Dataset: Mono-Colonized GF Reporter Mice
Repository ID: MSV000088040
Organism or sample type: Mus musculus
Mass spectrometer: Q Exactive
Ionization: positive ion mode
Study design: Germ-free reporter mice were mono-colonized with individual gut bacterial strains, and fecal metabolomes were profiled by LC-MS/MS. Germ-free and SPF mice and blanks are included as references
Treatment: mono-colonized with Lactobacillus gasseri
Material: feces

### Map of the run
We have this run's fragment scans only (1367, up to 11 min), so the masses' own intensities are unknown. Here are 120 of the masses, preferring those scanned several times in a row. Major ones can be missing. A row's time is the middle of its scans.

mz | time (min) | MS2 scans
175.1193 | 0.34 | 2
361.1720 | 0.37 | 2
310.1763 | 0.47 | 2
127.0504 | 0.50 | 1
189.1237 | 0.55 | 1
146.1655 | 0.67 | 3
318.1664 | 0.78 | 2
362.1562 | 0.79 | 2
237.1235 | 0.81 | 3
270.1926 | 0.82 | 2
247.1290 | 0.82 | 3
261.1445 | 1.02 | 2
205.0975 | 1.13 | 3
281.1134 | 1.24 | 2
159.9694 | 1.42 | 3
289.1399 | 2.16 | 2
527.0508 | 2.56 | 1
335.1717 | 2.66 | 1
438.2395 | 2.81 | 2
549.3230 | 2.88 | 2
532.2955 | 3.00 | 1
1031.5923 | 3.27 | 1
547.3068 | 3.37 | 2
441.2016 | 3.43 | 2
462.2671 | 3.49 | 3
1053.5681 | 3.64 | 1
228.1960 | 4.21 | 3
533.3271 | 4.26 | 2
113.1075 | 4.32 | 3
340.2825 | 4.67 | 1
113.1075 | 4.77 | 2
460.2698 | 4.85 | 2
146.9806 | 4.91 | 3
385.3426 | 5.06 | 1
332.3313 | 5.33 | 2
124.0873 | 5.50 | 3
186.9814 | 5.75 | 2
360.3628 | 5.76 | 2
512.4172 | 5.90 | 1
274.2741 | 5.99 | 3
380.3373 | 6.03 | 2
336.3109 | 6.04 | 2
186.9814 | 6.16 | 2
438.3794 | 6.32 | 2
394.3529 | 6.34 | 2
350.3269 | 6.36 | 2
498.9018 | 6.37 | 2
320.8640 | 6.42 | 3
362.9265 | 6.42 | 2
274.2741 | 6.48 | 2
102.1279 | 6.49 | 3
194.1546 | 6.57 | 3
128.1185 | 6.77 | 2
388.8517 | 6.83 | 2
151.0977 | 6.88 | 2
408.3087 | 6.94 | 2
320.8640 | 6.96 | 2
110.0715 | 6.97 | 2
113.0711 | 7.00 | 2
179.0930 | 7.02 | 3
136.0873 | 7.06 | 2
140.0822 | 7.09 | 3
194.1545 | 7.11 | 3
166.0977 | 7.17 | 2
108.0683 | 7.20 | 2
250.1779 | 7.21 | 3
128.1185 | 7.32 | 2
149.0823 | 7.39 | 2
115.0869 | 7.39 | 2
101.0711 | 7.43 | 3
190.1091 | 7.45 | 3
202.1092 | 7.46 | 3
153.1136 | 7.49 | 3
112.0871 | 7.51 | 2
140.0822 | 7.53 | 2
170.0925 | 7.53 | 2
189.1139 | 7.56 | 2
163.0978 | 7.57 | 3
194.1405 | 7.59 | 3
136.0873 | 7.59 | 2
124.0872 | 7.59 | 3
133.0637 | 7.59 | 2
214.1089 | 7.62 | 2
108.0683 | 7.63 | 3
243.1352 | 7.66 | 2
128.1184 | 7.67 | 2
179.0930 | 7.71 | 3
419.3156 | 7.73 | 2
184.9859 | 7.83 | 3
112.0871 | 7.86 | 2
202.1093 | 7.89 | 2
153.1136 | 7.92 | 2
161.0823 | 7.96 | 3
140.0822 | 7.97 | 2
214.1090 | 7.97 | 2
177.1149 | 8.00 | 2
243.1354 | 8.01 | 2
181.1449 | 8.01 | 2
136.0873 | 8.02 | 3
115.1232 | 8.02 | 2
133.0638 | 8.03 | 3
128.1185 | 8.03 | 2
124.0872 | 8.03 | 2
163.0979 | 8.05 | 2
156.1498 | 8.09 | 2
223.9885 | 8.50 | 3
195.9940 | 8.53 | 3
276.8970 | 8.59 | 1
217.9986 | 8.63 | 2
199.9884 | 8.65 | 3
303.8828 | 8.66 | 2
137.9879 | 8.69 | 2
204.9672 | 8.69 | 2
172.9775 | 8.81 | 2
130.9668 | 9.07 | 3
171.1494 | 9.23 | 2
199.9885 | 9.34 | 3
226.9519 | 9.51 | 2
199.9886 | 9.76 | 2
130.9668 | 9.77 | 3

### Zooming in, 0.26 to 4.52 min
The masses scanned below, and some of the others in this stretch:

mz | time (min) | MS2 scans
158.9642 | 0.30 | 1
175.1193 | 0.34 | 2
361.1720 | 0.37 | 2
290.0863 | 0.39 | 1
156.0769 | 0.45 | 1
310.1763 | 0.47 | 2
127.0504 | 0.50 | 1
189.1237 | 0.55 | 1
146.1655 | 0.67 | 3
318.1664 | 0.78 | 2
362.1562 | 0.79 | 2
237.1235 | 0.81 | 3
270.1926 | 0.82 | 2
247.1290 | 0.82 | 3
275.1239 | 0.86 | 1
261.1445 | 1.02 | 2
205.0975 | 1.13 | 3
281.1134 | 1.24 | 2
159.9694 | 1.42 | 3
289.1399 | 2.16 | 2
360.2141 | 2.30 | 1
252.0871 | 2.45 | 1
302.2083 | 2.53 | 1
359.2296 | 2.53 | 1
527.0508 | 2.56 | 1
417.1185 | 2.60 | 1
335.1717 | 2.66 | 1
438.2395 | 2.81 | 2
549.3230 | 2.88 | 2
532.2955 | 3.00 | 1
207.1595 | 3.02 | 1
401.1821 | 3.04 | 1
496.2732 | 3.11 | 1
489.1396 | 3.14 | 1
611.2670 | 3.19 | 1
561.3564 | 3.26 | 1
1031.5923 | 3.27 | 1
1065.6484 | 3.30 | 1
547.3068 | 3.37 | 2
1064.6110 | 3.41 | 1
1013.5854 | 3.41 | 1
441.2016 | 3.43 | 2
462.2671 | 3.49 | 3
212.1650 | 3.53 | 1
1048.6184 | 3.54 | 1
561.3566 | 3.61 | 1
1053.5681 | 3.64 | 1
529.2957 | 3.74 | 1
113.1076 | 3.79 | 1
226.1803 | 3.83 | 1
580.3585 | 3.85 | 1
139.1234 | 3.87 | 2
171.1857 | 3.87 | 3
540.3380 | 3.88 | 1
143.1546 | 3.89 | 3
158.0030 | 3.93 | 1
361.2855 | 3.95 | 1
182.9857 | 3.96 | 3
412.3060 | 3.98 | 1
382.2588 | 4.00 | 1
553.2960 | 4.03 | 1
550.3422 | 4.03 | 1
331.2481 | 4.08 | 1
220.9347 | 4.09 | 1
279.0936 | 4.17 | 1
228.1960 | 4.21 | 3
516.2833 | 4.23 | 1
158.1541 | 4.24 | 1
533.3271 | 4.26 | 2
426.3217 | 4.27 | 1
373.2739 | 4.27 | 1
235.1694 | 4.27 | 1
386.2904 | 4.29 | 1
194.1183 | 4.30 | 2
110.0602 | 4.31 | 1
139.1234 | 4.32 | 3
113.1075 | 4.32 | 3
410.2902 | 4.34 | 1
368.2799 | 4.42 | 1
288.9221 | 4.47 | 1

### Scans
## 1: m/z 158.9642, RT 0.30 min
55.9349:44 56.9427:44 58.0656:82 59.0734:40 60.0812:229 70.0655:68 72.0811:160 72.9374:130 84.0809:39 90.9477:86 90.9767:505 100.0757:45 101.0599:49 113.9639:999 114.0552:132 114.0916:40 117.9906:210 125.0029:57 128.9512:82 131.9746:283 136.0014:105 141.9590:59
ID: Reads as salt cluster ion.

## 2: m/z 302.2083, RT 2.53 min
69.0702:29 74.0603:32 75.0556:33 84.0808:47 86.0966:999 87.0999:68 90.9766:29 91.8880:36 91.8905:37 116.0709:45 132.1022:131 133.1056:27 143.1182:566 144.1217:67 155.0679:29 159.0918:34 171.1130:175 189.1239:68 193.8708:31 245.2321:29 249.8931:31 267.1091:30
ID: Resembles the [M+H]+ spectrum of Leucylvaline (CC(C)CC(N)C(=O)NC(C(=O)O)C(C)C, m/z 231.1703); the precursor differs by +C3H5NO. (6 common, 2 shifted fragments) Ion C14H28N3O4+, neutral C14H27N3O4. The scaffold is a hypothesis.
Fragment ions:
  189.1239: C8H17N2O3+ (loss of C6H11NO)
  143.1182: C7H15N2O+ (loss of C7H13NO3)
  132.1022: C6H14NO2+ (loss of C8H14N2O2)
  116.0709: C5H10NO2+ (loss of C9H18N2O2)
  86.0966: C5H12N+
  74.0603: C3H8NO+
  69.0702: C5H9+

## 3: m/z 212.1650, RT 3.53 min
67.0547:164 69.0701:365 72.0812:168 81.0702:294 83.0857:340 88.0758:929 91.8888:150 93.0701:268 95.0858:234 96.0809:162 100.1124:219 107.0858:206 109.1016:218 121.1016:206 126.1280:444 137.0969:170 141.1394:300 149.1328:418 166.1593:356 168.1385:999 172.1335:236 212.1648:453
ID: Composition C12H22NO2+; not identified further.
Fragment ions:
  212.1648: C12H22NO2+ (precursor)
  172.1335: C9H18NO2+ (loss of C3H4)
  168.1385: C10H18NO+ (loss of C2H4O)
  166.1593: C11H20N+ (loss of CH2O2)
  149.1328: C11H17+ (loss of CH5NO2)
  137.0969: C9H13O+ (loss of C3H9NO)
  126.1280: C8H16N+ (loss of C4H6O2)
  121.1016: C9H13+ (loss of C3H9NO2)
  109.1016: C8H13+ (loss of C4H9NO2)
  107.0858: C8H11+ (loss of C4H11NO2)
  100.1124: C6H14N+ (loss of C6H8O2)
  96.0809: C6H10N+ (loss of C6H12O2)
  95.0858: C7H11+ (loss of C5H11NO2)
  93.0701: C7H9+ (loss of C5H13NO2)
  88.0758: C4H10NO+ (loss of C8H12O)
  83.0857: C6H11+ (loss of C6H11NO2)
  81.0702: C6H9+ (loss of C6H13NO2)
  72.0812: C4H10N+ (loss of C8H12O2)
  69.0701: C5H9+ (loss of C7H13NO2)
  67.0547: C5H7+ (loss of C7H15NO2)

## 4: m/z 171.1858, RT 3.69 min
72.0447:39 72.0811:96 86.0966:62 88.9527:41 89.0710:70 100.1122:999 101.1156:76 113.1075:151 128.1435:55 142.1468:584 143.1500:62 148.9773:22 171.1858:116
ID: Ion C10H23N2+, likely [M+H]+ of C10H22N2; structure open.
Candidates for C10H22N2 [M+H]+, with the chance of each:
  N,N,N',N'-tetraethylethene-1,2-diamine, CCN(C=CN(CC)CC)CC: 0.17
  other: 0.83
Fragment ions:
  171.1858: C10H23N2+ (precursor)
  128.1435: C8H18N+ (loss of C2H5N)
  113.1075: C6H13N2+ (loss of C4H10)
  100.1122: C6H14N+ (loss of C4H9N)
  86.0966: C5H12N+ (loss of C5H11N)
  72.0811: C4H10N+ (loss of C6H13N)

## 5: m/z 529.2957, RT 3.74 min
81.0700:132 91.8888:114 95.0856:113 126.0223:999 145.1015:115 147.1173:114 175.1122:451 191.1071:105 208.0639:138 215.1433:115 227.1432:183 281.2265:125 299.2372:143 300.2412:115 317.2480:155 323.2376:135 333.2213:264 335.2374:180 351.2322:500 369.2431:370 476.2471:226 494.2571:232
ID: Ion formula probably C26H45N2O7S+.
Fragment ions:
  494.2571: C26H40NO6S+ (loss of H2O + NH3)
  476.2471: C26H38NO5S+ (loss of 2 H2O + NH3)
  317.2480: C21H33O2+
  299.2372: C21H31O+
  281.2265: C21H29+
  227.1432: C16H19O+
  215.1433: C15H19O+
  208.0639: C7H14NO4S+
  191.1071: C12H15O2+
  175.1122: C12H15O+
  147.1173: C11H15+
  145.1015: C11H13+
  126.0223: C2H8NO3S+
  95.0856: C7H11+
  81.0700: C6H9+

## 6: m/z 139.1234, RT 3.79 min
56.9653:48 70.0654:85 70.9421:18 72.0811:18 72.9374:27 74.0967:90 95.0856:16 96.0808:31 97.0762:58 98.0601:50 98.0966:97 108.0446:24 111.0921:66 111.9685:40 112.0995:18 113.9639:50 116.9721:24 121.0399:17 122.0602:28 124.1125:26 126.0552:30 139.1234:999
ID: Ion formula probably C8H15N2+. This scan alone may not settle the call.
Fragment ions:
  139.1234: C8H15N2+ (precursor)
  111.0921: C6H11N2+ (loss of C2H4)
  98.0966: C6H12N+ (loss of C2H3N)
  97.0762: C5H9N2+ (loss of C3H6)
  96.0808: C6H10N+ (loss of C2H5N)
  95.0856: C7H11+ (loss of CH4N2)
  74.0967: C4H12N+ (loss of C4H3N)
  72.0811: C4H10N+ (loss of C4H5N)
  70.0654: C4H8N+ (loss of C4H7N)

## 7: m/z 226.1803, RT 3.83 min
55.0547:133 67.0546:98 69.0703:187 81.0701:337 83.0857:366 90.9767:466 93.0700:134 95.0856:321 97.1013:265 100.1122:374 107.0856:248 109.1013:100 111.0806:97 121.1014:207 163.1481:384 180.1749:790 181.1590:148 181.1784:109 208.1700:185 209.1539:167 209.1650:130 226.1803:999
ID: Ion formula probably C13H24NO2+.
Fragment ions:
  226.1803: C13H24NO2+ (precursor)
  209.1539: C13H21O2+ (loss of NH3)
  208.1700: C13H22NO+ (loss of H2O)
  181.1590: C12H21O+ (loss of CH3NO)
  180.1749: C12H22N+ (loss of CH2O2)
  163.1481: C12H19+ (loss of CH5NO2)
  121.1014: C9H13+ (loss of C4H11NO2)
  111.0806: C7H11O+ (loss of C6H13NO)
  109.1013: C8H13+ (loss of C5H11NO2)
  107.0856: C8H11+ (loss of C5H13NO2)
  100.1122: C6H14N+ (loss of C7H10O2)
  97.1013: C7H13+ (loss of C6H11NO2)
  95.0856: C7H11+ (loss of C6H13NO2)
  93.0700: C7H9+ (loss of C6H15NO2)
  83.0857: C6H11+ (loss of C7H13NO2)
  81.0701: C6H9+ (loss of C7H15NO2)
  69.0703: C5H9+ (loss of C8H15NO2)
  67.0546: C5H7+ (loss of C8H17NO2)
  55.0547: C4H7+ (loss of C9H17NO2)

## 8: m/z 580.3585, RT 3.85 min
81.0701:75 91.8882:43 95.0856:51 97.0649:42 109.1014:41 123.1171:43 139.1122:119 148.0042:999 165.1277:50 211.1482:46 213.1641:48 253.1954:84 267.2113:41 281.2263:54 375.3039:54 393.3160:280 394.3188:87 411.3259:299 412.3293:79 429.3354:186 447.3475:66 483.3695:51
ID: Small ions: 139.1122 C9H15O+, 95.0856 C7H11+, 81.0701 C6H9+.

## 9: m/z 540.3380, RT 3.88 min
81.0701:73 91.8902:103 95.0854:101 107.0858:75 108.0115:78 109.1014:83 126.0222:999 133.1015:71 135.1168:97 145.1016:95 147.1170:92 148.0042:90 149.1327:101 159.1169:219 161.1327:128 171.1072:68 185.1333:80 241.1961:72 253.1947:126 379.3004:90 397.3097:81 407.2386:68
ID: Ion formula probably C29H50NO6S+. Another ion of the same compound would help confirm this.
Fragment ions:
  397.3097: C27H41O2+
  379.3004: C27H39O+
  253.1947: C19H25+
  241.1961: C18H25+
  185.1333: C14H17+
  161.1327: C12H17+
  159.1169: C12H15+
  149.1327: C11H17+
  147.1170: C11H15+
  145.1016: C11H13+
  135.1168: C10H15+
  133.1015: C10H13+
  126.0222: C2H8NO3S+
  109.1014: C8H13+
  108.0115: C2H6NO2S+
  107.0858: C8H11+
  95.0854: C7H11+
  81.0701: C6H9+

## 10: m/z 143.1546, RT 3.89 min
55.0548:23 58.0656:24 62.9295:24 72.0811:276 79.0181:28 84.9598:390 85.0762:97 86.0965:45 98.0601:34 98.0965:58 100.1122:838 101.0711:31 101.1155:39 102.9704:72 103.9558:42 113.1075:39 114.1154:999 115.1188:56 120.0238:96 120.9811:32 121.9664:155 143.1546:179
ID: Ion C8H19N2+, likely [M+H]+ of C8H18N2; structure open.
Fragment ions:
  143.1546: C8H19N2+ (precursor)
  100.1122: C6H14N+ (loss of C2H5N)
  98.0965: C6H12N+ (loss of C2H7N)
  86.0965: C5H12N+ (loss of C3H7N)
  85.0762: C4H9N2+ (loss of C4H10)
  72.0811: C4H10N+ (loss of C4H9N)

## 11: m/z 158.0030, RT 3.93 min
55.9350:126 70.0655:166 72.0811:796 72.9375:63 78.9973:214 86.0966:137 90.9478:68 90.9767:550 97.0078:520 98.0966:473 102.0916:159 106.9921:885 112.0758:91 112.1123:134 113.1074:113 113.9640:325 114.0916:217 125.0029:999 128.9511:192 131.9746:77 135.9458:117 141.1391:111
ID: No annotation.

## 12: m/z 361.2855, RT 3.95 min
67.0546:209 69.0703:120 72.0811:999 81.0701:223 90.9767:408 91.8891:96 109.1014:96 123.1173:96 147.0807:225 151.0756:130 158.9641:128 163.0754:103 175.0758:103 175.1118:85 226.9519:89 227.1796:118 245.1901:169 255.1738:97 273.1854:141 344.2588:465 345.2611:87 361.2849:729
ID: Ion C22H37N2O2+, likely [M+H]+ of C22H36N2O2; structure open.
Fragment ions:
  361.2849: C22H37N2O2+ (precursor)
  344.2588: C22H34NO2+ (loss of NH3)
  273.1854: C18H25O2+ (loss of C4H12N2)
  245.1901: C17H25O+ (loss of C5H12N2O)
  227.1796: C17H23+ (loss of C5H14N2O2)
  175.1118: C12H15O+ (loss of C10H22N2O)
  175.0758: C11H11O2+ (loss of C11H26N2)
  163.0754: C10H11O2+ (loss of C12H26N2)
  151.0756: C9H11O2+
  147.0807: C10H11O+
  123.1173: C9H15+
  109.1014: C8H13+
  81.0701: C6H9+
  72.0811: C4H10N+
  69.0703: C5H9+
  67.0546: C5H7+

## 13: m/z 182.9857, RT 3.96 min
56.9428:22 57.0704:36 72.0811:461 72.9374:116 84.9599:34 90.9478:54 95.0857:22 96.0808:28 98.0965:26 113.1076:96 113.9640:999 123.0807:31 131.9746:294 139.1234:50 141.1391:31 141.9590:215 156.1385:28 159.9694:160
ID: Reads as iron adduct ion (FeC5H7N2O2+).

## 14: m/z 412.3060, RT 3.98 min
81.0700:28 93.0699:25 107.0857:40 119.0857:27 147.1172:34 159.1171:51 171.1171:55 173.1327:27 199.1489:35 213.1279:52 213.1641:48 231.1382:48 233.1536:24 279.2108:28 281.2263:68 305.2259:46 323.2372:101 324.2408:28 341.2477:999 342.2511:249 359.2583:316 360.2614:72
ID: [M+NH4]+ of C23H38O5; best candidate, uncertain: Norcholic acid, CC(CC(=O)O)C1CCC2C3C(O)CC4CC(O)CCC4(C)C3CC(O)C12C. Likely class: Steroids and steroid derivatives.
Candidates for C23H38O5 [M+NH4]+, with the chance of each:
  Norcholic acid, CC(CC(=O)O)C1CCC2C3C(O)CC4CC(O)CCC4(C)C3CC(O)C12C: 0.53
  CC(CCC(=O)O)C1CCC2C1C(O)CC1C2C(O)CC2CC(O)CCC21C: 0.08
  CC(CCC(=O)O)C1CCC2C3C(O)CC4CC(O)CCC4C3CC(O)C12C: 0.05
  Noravicholic acid, CC(CC(=O)O)C1C(O)CC2C3C(O)CC4CC(O)CCC4(C)C3CCC21C: 0.04
  CC(CCC(=O)O)C1C(O)CC2C1CCC1C2C(O)CC2CC(O)CCC21C: 0.04
  other: 0.26
Fragment ions:
  359.2583: C23H35O3+ (loss of 2 H2O + NH3)
  341.2477: C23H33O2+
  323.2372: C23H31O+
  281.2263: C21H29+
  213.1641: C16H21+
  213.1279: C15H17O+
  171.1171: C13H15+
  159.1171: C12H15+
  107.0857: C8H11+

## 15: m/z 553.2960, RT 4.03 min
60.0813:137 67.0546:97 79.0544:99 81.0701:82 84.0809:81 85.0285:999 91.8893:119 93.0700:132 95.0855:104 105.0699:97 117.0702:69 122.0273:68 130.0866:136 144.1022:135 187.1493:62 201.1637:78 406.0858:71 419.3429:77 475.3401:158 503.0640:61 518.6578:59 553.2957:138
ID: Small ions: 144.1022 C7H14NO2+, 130.0866 C6H12NO2+, 117.0702 C9H9+, 105.0699 C8H9+, 95.0855 C7H11+, 93.0700 C7H9+, 85.0285 C4H5O2+, 84.0809 C5H10N+, 81.0701 C6H9+, 79.0544 C6H7+, 67.0546 C5H7+, 60.0813 C3H10N+.

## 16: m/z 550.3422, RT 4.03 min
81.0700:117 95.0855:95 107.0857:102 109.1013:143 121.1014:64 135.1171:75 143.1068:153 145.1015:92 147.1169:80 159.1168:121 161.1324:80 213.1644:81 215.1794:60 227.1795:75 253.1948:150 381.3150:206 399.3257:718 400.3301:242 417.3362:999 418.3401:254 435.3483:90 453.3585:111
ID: Composition C27H52NO8S+; not identified further.

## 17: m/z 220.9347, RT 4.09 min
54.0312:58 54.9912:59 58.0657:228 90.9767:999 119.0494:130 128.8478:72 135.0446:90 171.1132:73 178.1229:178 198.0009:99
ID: Reads as inorganic or metal-containing ion. This scan alone may not settle the call.

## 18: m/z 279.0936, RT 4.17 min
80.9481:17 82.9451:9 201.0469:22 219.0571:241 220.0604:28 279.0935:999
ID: Ion formula probably C18H16OP+.

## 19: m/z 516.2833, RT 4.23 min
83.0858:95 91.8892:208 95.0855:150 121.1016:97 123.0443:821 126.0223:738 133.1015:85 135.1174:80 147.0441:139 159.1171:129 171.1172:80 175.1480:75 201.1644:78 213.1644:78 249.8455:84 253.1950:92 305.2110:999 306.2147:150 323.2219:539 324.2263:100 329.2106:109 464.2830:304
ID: Ion formula probably C25H42NO10+. This scan alone may not settle the call.
Fragment ions:
  323.2219: C19H31O4+ (loss of C6H11NO6)
  305.2110: C19H29O3+
  253.1950: C19H25+
  213.1644: C16H21+
  201.1644: C15H21+
  175.1480: C13H19+
  171.1172: C13H15+
  159.1171: C12H15+
  147.0441: C9H7O2+
  135.1174: C10H15+
  133.1015: C10H13+
  123.0443: C7H7O2+
  121.1016: C9H13+
  95.0855: C7H11+
  83.0858: C6H11+

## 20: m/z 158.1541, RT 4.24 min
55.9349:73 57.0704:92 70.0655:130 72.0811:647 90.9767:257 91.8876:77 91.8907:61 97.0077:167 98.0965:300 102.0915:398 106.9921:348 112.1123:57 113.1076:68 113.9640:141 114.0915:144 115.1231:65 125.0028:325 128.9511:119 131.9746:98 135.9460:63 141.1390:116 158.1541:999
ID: Ion formula probably C9H20NO+.

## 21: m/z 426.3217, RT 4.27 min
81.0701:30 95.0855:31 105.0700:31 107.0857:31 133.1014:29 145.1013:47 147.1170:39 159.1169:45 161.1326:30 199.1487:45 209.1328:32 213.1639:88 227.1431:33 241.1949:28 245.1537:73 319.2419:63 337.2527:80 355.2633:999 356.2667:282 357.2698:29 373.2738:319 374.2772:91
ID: [M+NH4]+ of cholic acid (C24H40O5); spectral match. CC(CCC(=O)O)C1CCC2C3C(O)CC4CC(O)CCC4(C)C3CC(O)C12C. (Steroids and steroid derivatives).
Fragment ions:
  373.2738: C24H37O3+ (loss of 2 H2O + NH3)
  355.2633: C24H35O2+
  337.2527: C24H33O+
  227.1431: C16H19O+
  213.1639: C16H21+
  209.1328: C16H17+
  199.1487: C15H19+
  161.1326: C12H17+
  159.1169: C12H15+
  147.1170: C11H15+
  145.1013: C11H13+
  133.1014: C10H13+
  107.0857: C8H11+
  105.0700: C8H9+
  95.0855: C7H11+
  81.0701: C6H9+

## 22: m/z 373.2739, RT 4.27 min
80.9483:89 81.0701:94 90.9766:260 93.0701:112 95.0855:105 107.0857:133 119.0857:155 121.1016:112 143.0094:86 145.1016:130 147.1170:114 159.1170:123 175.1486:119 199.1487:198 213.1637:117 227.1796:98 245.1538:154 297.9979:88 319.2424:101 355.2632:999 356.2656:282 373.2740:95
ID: Elutes with scan 21, and the two masses fit one molecule, C24H40O5, as [M+NH4]+ there and [M+H-2H2O]+ here. The ion is then C24H37O3+.
Fragment ions:
  373.2740: C24H37O3+ (precursor)
  355.2632: C24H35O2+ (loss of H2O)
  319.2424: C24H31+ (loss of 3 H2O)
  245.1538: C16H21O2+ (loss of C8H16O)
  227.1796: C17H23+ (loss of C7H14O3)
  213.1637: C16H21+ (loss of C8H16O3)
  199.1487: C15H19+ (loss of C9H18O3)
  175.1486: C13H19+ (loss of C11H18O3)
  159.1170: C12H15+
  147.1170: C11H15+
  145.1016: C11H13+
  121.1016: C9H13+
  119.0857: C9H11+
  107.0857: C8H11+
  95.0855: C7H11+
  93.0701: C7H9+
  81.0701: C6H9+

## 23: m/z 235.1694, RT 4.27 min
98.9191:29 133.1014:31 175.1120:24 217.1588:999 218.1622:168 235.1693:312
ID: [M+H]+ of C15H22O2; a weak lead is Valerenic acid, CC(=CC1CCC(C)C2CCC(C)=C12)C(=O)O or something close to it.
Candidates for C15H22O2 [M+H]+, with the chance of each:
  Valerenic acid, CC(=CC1CCC(C)C2CCC(C)=C12)C(=O)O: 0.43
  other: 0.57
Fragment ions:
  235.1693: C15H23O2+ (precursor)
  217.1588: C15H21O+ (loss of H2O)

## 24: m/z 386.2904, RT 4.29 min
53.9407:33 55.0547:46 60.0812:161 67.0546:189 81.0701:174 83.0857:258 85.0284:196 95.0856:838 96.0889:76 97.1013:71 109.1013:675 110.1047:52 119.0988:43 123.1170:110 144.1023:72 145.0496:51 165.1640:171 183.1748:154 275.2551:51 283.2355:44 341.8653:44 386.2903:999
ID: Ion C21H40NO5+, likely [M+H]+ of C21H39NO5; structure open.
Fragment ions:
  386.2903: C21H40NO5+ (precursor)
  183.1748: C12H23O+
  165.1640: C12H21+
  145.0496: C6H9O4+
  144.1023: C7H14NO2+
  123.1170: C9H15+
  109.1013: C8H13+
  97.1013: C7H13+
  95.0856: C7H11+
  85.0284: C4H5O2+
  83.0857: C6H11+
  81.0701: C6H9+
  67.0546: C5H7+
  60.0812: C3H10N+
  55.0547: C4H7+

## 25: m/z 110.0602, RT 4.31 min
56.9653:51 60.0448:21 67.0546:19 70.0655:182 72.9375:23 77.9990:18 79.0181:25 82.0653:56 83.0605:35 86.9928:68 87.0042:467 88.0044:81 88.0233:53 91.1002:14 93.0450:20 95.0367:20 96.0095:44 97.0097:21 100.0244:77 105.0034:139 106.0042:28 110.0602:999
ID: Ion formula probably C6H8NO+. The call may need more than this one scan.

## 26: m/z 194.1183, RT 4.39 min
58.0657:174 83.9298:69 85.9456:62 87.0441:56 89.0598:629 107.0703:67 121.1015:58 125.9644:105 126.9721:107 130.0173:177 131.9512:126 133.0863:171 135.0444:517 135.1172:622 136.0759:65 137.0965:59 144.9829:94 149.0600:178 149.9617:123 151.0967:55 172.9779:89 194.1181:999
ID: Ion formula probably C11H16NO2+. This scan alone may not settle the call.
Candidates, with the chance of each:
  (3-carboxyphenyl)methyl-trimethylazanium, C[N+](C)(C)Cc1cccc(C(=O)O)c1 as [M]+: 0.24
  (4-carboxyphenyl)methyl-trimethylazanium, C[N+](C)(C)Cc1ccc(C(=O)O)cc1 as [M]+: 0.13
  1,3-Benzodioxolylbutanamine, CCC(N)Cc1ccc2c(c1)OCO2 as [M+H]+: 0.05
  other: 0.58
Fragment ions:
  194.1181: C11H16NO2+ (precursor)
  149.0600: C9H9O2+ (loss of C2H7N)
  137.0965: C9H13O+ (loss of C2H3NO)
  136.0759: C8H10NO+ (loss of C3H6O)
  135.1172: C10H15+ (loss of CHNO2)
  135.0444: C8H7O2+ (loss of C3H9N)
  121.1015: C9H13+ (loss of C2H3NO2)
  87.0441: C4H7O2+ (loss of C7H9N)
  58.0657: C3H8N+ (loss of C8H8O2)

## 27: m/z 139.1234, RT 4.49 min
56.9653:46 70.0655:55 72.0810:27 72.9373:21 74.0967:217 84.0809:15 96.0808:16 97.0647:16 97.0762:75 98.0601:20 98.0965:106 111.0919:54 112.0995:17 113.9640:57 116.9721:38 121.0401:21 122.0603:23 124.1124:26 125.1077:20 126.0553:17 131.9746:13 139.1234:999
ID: Ion formula probably C8H15N2+. The call may need more than this one scan.
Fragment ions:
  139.1234: C8H15N2+ (precursor)
  125.1077: C7H13N2+ (loss of CH2)
  111.0919: C6H11N2+ (loss of C2H4)
  98.0965: C6H12N+ (loss of C2H3N)
  97.0762: C5H9N2+ (loss of C3H6)
  96.0808: C6H10N+ (loss of C2H5N)
  84.0809: C5H10N+ (loss of C3H5N)
  74.0967: C4H12N+ (loss of C4H3N)
  72.0810: C4H10N+ (loss of C4H5N)
  70.0655: C4H8N+ (loss of C4H7N)

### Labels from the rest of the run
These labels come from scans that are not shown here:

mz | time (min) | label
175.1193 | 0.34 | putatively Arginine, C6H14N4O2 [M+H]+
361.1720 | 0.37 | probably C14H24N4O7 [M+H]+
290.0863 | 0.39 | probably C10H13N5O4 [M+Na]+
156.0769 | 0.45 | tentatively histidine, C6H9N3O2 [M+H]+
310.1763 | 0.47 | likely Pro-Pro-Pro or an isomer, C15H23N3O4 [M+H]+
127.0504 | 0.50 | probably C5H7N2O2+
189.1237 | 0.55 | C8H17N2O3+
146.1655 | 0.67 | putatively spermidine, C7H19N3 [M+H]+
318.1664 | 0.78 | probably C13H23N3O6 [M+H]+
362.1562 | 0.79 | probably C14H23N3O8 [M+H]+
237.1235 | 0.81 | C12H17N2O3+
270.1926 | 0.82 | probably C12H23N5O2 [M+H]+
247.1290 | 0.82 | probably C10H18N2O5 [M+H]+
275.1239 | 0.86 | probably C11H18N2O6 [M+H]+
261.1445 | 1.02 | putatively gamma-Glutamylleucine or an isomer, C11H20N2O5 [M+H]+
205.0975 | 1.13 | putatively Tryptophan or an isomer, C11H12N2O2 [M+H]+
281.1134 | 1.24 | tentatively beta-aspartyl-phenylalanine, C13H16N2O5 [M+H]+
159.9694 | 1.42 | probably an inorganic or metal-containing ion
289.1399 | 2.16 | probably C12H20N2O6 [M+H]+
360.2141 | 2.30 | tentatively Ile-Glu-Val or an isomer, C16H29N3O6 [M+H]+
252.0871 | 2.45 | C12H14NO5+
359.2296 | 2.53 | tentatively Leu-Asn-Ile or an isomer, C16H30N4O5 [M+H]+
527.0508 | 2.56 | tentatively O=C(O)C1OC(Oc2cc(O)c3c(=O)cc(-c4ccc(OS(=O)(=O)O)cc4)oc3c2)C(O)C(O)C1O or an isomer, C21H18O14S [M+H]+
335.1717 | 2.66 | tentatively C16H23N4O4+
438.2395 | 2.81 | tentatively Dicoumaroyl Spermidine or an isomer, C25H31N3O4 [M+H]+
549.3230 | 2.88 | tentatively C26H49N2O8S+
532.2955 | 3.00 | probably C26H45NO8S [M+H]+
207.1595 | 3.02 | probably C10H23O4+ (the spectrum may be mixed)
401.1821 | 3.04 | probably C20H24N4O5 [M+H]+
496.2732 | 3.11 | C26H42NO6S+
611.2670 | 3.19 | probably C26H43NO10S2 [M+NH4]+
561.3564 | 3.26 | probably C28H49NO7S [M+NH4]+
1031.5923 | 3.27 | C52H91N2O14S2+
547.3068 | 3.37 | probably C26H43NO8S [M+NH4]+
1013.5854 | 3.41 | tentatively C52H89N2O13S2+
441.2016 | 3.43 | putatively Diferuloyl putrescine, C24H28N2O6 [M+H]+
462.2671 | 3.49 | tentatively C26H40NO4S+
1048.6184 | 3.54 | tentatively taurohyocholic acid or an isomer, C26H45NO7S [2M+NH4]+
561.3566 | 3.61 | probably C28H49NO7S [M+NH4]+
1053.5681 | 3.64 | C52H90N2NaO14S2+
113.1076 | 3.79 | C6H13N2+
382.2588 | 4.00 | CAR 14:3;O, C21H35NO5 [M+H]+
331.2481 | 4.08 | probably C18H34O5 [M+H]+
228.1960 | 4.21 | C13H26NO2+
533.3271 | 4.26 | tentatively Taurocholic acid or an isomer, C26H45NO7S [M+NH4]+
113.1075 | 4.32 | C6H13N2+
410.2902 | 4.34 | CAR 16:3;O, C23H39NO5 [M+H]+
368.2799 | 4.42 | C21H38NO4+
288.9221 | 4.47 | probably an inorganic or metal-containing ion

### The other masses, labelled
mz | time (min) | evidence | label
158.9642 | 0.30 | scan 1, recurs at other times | probably a salt cluster ion (perhaps background, or a peak's tail)
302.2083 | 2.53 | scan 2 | probably C14H27N3O4 [M+H]+
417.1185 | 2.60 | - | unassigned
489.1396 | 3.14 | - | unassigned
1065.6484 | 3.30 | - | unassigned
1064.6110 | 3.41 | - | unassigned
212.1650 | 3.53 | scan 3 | C12H22NO2+
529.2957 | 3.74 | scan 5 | tentatively C26H45N2O7S+
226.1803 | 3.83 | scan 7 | tentatively C13H24NO2+
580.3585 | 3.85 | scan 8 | unassigned
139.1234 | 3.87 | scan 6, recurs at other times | tentatively C8H15N2+ (perhaps background, or a peak's tail)
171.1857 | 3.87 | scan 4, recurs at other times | probably C10H22N2 [M+H]+ (perhaps background, or a peak's tail)
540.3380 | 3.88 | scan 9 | tentatively C29H50NO6S+
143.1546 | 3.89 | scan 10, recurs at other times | probably C8H18N2 [M+H]+ (perhaps background, or a peak's tail)
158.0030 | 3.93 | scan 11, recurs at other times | unassigned (perhaps background, or a peak's tail)
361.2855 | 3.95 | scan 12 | probably C22H36N2O2 [M+H]+
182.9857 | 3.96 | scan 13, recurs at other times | probably an iron adduct ion (perhaps background, or a peak's tail)
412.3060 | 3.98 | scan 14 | tentatively Norcholic acid, C23H38O5 [M+NH4]+
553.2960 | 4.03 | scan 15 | unassigned
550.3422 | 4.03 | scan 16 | probably C27H52NO8S+
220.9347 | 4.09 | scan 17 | probably an inorganic or metal-containing ion
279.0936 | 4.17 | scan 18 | tentatively C18H16OP+
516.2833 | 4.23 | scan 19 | tentatively C25H42NO10+
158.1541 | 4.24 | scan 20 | tentatively C9H20NO+
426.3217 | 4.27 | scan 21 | putatively cholic acid, C24H40O5 [M+NH4]+
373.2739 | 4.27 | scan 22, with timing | probably [M+H-2H2O]+ of the molecule that gives 426.3217 (putatively cholic acid)
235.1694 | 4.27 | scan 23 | tentatively Valerenic acid or an isomer, C15H22O2 [M+H]+
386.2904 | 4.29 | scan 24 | probably C21H39NO5 [M+H]+
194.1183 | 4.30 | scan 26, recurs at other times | tentatively C11H16NO2+ (perhaps background, or a peak's tail)
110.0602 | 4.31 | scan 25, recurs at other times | tentatively C6H8NO+ (perhaps background, or a peak's tail)
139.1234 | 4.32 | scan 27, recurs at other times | tentatively C8H15N2+ (perhaps background, or a peak's tail)

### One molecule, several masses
- At 4.27 min, 2 masses probably come from one molecule, putatively cholic acid (C24H40O5): 426.3217 [M+NH4]+ and 373.2739 [M+H-2H2O]+.